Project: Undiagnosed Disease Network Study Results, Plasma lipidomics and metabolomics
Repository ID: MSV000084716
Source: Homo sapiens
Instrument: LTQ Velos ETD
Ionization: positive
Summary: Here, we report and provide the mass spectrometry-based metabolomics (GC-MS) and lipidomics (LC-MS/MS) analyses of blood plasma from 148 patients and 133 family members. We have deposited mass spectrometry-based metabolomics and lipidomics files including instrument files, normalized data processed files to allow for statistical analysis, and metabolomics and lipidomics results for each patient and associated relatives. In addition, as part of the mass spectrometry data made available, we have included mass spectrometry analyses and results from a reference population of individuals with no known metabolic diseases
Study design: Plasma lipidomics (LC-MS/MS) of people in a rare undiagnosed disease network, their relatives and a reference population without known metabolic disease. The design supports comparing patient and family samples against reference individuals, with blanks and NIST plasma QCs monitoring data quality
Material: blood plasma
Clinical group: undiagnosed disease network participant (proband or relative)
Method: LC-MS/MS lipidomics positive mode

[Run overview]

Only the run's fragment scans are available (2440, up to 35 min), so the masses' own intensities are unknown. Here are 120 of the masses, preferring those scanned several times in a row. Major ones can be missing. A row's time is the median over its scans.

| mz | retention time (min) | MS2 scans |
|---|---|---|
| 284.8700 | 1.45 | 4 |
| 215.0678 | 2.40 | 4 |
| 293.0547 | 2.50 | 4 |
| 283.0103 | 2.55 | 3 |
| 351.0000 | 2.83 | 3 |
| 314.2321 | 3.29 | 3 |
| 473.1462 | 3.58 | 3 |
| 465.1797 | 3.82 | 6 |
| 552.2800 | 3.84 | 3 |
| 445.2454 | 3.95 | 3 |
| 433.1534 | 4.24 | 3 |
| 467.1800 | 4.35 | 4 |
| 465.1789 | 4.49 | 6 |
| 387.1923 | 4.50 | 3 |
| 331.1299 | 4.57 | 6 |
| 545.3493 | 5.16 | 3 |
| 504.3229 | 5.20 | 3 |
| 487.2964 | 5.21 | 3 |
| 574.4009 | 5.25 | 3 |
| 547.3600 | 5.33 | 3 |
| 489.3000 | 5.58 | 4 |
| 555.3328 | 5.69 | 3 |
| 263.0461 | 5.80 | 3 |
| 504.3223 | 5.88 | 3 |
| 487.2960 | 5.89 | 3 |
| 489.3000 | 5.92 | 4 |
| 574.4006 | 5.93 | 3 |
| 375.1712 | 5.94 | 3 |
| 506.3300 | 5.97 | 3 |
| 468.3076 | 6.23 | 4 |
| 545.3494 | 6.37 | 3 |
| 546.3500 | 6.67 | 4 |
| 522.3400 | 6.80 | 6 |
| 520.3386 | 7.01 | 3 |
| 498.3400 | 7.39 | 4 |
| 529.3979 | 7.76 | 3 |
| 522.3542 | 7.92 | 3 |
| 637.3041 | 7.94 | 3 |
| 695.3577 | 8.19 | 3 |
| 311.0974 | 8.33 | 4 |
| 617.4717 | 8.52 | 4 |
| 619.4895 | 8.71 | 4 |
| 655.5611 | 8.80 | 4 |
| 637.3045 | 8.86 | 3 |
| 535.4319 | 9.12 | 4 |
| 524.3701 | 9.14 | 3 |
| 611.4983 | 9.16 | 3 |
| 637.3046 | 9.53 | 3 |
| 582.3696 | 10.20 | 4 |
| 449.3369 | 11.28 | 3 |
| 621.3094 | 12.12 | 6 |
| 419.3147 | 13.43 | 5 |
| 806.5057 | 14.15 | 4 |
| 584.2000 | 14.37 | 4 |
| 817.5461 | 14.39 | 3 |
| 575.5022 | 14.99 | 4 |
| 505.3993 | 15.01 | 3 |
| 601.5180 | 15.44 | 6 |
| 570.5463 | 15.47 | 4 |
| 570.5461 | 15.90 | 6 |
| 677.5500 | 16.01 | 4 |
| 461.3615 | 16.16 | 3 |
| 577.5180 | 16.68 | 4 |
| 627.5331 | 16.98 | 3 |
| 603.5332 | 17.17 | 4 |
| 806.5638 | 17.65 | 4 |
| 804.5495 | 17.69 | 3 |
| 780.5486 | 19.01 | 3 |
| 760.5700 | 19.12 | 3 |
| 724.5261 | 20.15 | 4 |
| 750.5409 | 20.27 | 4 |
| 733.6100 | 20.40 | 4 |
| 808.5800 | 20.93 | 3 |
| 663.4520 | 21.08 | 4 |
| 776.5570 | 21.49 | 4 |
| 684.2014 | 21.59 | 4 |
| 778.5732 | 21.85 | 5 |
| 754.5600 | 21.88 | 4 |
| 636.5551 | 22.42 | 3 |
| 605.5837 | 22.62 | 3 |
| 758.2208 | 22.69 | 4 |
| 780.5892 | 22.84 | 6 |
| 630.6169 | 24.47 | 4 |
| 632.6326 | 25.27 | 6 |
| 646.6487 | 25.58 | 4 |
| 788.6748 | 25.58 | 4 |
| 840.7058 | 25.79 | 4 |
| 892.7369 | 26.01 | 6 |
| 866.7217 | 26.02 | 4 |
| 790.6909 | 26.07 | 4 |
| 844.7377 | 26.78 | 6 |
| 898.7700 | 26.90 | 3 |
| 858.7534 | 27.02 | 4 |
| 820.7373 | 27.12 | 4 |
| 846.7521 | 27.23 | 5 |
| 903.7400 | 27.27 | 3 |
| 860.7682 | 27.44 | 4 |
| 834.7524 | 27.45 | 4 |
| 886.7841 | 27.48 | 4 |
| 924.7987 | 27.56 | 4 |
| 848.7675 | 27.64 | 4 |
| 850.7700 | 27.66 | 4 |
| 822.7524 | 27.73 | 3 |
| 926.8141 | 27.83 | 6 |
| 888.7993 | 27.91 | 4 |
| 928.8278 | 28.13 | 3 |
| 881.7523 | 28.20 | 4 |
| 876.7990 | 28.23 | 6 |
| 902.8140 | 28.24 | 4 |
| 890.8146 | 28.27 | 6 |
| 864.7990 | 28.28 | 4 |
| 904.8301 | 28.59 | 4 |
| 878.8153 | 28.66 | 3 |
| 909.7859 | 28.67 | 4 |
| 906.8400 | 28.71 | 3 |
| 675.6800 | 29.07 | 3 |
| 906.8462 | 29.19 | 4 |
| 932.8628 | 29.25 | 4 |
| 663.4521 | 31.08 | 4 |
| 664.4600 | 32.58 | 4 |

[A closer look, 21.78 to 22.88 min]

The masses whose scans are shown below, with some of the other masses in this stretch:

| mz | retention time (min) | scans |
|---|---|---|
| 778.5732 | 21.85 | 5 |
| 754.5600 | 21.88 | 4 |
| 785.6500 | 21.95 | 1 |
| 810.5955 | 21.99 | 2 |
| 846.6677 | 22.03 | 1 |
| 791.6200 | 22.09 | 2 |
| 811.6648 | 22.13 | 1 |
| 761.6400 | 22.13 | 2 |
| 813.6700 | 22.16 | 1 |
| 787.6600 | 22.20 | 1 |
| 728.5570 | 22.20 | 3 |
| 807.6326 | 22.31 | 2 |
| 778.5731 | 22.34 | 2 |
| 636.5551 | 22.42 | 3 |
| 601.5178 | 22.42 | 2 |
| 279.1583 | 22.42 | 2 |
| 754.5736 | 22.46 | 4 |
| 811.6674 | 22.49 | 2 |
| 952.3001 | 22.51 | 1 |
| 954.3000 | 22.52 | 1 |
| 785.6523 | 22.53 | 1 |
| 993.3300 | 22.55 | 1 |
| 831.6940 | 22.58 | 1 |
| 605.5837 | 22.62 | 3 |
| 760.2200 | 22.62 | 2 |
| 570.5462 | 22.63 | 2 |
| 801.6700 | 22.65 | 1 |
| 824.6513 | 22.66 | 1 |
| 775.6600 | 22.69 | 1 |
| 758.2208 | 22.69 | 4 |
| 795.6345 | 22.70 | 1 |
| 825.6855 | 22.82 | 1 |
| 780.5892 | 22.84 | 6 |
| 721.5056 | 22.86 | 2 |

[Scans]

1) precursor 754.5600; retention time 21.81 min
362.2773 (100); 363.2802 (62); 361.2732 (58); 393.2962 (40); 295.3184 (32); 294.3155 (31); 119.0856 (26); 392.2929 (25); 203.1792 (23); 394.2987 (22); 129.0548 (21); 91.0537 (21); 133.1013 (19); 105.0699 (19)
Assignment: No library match. No confident formula. By mass alone: 133.1013 C10H13+, 129.0548 C6H9O3+, 119.0856 C9H11+, 105.0699 C8H9+, 91.0537 C7H7+. Commonly read as 91.0537 (benzyl or tropylium), though other structures fit.

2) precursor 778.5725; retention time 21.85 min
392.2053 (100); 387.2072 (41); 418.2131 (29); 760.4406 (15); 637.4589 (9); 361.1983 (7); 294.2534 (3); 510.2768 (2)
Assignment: The ion is C45H81NO7P+. This scan alone may not settle the call.

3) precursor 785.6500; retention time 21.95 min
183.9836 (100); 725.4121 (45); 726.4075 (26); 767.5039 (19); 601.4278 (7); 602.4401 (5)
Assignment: Best ion formula, uncertain: C45H90N2O6P+. This scan alone may not settle the call. Much of the strong signal is not assigned to this ion.

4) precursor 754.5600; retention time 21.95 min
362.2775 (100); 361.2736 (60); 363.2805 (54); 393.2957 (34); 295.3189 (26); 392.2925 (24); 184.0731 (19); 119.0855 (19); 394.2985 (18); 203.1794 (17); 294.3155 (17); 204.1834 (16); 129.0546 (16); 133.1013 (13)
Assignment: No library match. No confident formula. By mass alone: 133.1013 C10H13+, 129.0546 C6H9O3+, 119.0855 C9H11+.

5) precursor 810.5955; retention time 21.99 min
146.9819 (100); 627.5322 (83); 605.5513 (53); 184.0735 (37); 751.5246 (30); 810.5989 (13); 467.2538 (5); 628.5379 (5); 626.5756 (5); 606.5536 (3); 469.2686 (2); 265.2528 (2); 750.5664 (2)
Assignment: The ion is C44H86NNaO8P+. This scan alone may not settle the call. Estimated probability 0.92.
Peaks: 146.9819: C2H5NaO4P+ | 467.2538: C23H41NaO6P+ | 605.5513: C39H73O4+ | 751.5246: C41H77NaO8P+ (C3H9N lost) | 810.5989: C44H86NNaO8P+ (precursor)

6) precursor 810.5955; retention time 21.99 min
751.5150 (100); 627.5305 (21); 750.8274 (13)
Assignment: Best ion formula, uncertain: C44H86NNaO8P+.

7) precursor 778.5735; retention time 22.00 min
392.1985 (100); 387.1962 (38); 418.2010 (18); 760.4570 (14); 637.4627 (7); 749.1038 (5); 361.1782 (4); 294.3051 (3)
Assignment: Best ion formula, uncertain: C45H81NO7P+.
Peaks: 387.1962: C26H27O3+ | 392.1985: C21H31NO4P+

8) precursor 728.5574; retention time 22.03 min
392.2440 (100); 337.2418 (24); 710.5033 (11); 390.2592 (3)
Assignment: Best ion formula, uncertain: C41H79NO7P+. This scan alone may not settle the call.

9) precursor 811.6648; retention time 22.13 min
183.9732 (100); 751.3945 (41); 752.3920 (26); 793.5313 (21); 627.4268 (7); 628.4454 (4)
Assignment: Best ion formula, uncertain: C47H92N2O6P+. Another ion of the same compound would help confirm this. Much of the strong signal is not assigned to this ion.

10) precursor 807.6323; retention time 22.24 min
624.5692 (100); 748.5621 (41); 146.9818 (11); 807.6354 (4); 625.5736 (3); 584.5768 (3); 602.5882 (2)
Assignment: A weak lead: SM 40:2;O2, C45H89N2O6P, [M+Na]+. Estimated probability 0.51.
Peaks: 146.9818: C2H5NaO4P+ | 748.5621: C42H80NNaO6P+ (C3H9N lost) | 807.6354: C45H89N2NaO6P+ (precursor)

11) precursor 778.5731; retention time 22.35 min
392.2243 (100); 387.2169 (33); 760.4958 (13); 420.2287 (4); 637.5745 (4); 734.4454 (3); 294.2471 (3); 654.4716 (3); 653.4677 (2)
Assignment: The ion is C45H81NO7P+. This scan alone may not settle the call.

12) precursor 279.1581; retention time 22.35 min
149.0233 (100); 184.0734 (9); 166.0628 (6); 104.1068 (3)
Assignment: [M+H]+ of C16H22O4; a weak lead is Dibutyl phthalate, CCCCOC(=O)c1ccccc1C(=O)OCCCC or something close to it. Estimated probability 0.51.
Peaks: 149.0233: C8H5O3+

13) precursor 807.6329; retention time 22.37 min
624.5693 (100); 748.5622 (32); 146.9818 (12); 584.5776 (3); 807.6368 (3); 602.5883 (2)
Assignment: A weak lead: SM 40:2;O2, C45H89N2O6P, [M+Na]+. Estimated probability 0.51.
Peaks: 146.9818: C2H5NaO4P+ | 748.5622: C42H80NNaO6P+ (C3H9N lost) | 807.6368: C45H89N2NaO6P+ (precursor)

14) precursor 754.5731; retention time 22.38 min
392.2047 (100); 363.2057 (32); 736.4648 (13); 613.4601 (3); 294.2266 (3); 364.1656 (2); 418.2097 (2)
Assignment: The ion is C43H81NO7P+. This scan alone may not settle the call.

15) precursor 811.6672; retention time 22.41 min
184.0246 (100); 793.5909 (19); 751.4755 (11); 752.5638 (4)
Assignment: Best ion formula, uncertain: C47H92N2O6P+. This scan alone may not settle the call.

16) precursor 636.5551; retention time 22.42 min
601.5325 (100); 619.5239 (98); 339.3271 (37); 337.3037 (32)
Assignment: Best ion formula, uncertain: C39H74NO5+.

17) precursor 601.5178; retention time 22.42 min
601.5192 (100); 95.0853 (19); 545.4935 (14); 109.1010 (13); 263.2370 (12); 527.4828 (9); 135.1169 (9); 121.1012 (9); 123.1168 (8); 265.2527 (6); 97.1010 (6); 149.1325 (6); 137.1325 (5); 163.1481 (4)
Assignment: Best ion formula, uncertain: C39H69O4+. Estimated probability 0.85.
Peaks: 95.0853: C7H11+ | 97.1010: C7H13+ | 109.1010: C8H13+ | 121.1012: C9H13+ | 123.1168: C9H15+ | 135.1169: C10H15+ | 137.1325: C10H17+ | 149.1325: C11H17+ | 163.1481: C12H19+ | 263.2370: C18H31O+ | 265.2527: C18H33O+ | 527.4828: C36H63O2+ (C3H6O2 lost) | 545.4935: C36H65O3+ (C3H4O lost) | 601.5192: C39H69O4+ (precursor)

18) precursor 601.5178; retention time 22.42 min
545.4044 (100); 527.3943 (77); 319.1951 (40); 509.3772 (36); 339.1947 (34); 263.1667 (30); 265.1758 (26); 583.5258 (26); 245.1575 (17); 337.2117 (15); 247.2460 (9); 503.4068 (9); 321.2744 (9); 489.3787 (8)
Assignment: Best ion formula, uncertain: C39H69O4+. This scan alone may not settle the call. Much of the strong signal is not assigned to this ion.

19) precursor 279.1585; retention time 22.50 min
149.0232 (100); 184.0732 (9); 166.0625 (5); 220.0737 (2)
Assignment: Likely formula C16H22O4 ([M+H]+, ion C16H23O4+). Estimated probability 0.86.
Ranked candidates for C16H22O4 [M+H]+: Dibutyl phthalate, CCCCOC(=O)c1ccccc1C(=O)OCCCC 0.27 | Diisobutyl phthalate, CC(C)COC(=O)c1ccccc1C(=O)OCC(C)C 0.08 | Octyl hydrogen phthalate, CCCCCCCCOC(=O)c1ccccc1C(=O)O 0.06 | none of these 0.59
Peaks: 149.0232: C8H5O3+

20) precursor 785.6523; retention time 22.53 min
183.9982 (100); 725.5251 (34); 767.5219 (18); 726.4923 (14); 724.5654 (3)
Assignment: Best ion formula, uncertain: C45H90N2O6P+. This scan alone may not settle the call. Much of the strong signal is not assigned to this ion.

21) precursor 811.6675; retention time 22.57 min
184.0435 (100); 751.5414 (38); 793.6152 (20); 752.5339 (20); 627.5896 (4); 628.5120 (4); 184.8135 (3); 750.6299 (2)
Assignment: Likely formula C47H91N2O6P ([M+H]+, ion C47H92N2O6P+). Estimated probability 0.75. Class: Sphingolipids. This scan alone may not settle the call.

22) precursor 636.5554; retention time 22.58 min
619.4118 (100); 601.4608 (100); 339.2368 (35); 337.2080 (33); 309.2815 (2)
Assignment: Best ion formula, uncertain: C39H74NO5+. This scan alone may not settle the call. Much of the strong signal is not assigned to this ion.

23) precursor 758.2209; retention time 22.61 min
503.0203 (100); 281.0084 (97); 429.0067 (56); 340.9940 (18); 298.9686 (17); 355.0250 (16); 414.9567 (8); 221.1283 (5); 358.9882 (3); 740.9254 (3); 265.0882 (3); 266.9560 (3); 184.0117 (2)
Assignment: Likely siloxane background ion. This scan alone may not settle the call. Estimated probability 0.93.

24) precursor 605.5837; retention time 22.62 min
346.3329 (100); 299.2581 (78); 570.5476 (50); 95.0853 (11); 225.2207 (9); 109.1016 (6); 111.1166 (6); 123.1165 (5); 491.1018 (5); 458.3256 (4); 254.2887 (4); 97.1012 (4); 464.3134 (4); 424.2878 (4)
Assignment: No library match. No confident formula. Losses from the precursor: H2O + NH3 to 570.5476. By mass alone: 123.1165 C9H15+, 111.1166 C8H15+, 109.1016 C8H13+, 95.0853 C7H11+.

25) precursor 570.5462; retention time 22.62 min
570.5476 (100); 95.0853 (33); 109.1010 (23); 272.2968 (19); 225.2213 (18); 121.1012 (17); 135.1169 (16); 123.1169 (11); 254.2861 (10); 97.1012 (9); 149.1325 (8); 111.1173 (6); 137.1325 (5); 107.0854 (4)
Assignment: Best ion formula, uncertain: C35H72NO4+. This scan alone may not settle the call. Estimated probability 0.71.
Peaks: 95.0853: C7H11+ | 97.1012: C7H13+ | 107.0854: C8H11+ | 109.1010: C8H13+ | 111.1173: C8H15+ | 121.1012: C9H13+ | 123.1169: C9H15+ | 135.1169: C10H15+ | 137.1325: C10H17+ | 149.1325: C11H17+ | 225.2213: C15H29O+ | 570.5476: C35H72NO4+ (precursor)

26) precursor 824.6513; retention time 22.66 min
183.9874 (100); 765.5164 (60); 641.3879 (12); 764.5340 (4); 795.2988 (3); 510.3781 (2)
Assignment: The ion is C48H91NO7P+. This scan alone may not settle the call.

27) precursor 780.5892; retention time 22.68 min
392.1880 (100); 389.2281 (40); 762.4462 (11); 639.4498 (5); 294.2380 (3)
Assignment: Best ion formula, uncertain: C45H83NO7P+.

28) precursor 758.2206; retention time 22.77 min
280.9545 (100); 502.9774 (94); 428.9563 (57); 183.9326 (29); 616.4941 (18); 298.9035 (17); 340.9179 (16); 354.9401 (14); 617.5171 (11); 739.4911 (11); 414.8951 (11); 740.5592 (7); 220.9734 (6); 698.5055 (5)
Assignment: Likely siloxane background ion. This scan alone may not settle the call. Estimated probability 0.93.

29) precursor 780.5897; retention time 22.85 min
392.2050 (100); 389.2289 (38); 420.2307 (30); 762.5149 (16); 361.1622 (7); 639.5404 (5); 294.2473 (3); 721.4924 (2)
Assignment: Best ion formula, uncertain: C45H83NO7P+.

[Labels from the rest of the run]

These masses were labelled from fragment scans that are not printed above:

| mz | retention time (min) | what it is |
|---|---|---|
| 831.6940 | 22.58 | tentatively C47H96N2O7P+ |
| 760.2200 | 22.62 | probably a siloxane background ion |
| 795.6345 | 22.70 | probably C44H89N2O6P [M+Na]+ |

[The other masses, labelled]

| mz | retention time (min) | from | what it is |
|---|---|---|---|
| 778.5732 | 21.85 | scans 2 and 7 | probably C45H81NO7P+ |
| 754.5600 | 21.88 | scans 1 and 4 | unknown |
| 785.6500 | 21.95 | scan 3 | tentatively C45H90N2O6P+ (the spectrum may be mixed) |
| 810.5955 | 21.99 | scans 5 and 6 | probably C44H86NNaO8P+ |
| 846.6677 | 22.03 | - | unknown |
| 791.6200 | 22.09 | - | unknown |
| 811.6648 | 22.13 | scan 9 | tentatively C47H92N2O6P+ (the spectrum may be mixed) |
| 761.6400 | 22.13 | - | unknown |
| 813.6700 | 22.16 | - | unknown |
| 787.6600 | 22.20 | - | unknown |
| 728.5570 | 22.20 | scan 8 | tentatively C41H79NO7P+ |
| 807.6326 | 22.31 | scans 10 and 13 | tentatively SM 40:2;O2, C45H89N2O6P [M+Na]+ |
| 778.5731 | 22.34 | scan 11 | probably C45H81NO7P+ |
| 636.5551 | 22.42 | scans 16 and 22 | tentatively C39H74NO5+ |
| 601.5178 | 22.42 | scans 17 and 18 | tentatively C39H69O4+ |
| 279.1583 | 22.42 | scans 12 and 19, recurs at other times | tentatively Dibutyl phthalate or an isomer, C16H22O4 [M+H]+, usually a lab contaminant (perhaps background, or a peak's tail) |
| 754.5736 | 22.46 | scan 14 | probably C43H81NO7P+ |
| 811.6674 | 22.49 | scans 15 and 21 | probably C47H91N2O6P [M+H]+ |
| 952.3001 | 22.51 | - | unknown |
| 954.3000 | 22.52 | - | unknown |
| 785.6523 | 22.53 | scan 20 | tentatively C45H90N2O6P+ (the spectrum may be mixed) |
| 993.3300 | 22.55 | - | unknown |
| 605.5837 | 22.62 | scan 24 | unknown |
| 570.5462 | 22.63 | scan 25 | tentatively C35H72NO4+ |
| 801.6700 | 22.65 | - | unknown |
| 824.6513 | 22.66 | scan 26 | probably C48H91NO7P+ |
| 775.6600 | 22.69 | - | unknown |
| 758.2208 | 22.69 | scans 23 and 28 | probably a siloxane background ion |
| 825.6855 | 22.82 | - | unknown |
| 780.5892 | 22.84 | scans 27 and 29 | tentatively C45H83NO7P+ |
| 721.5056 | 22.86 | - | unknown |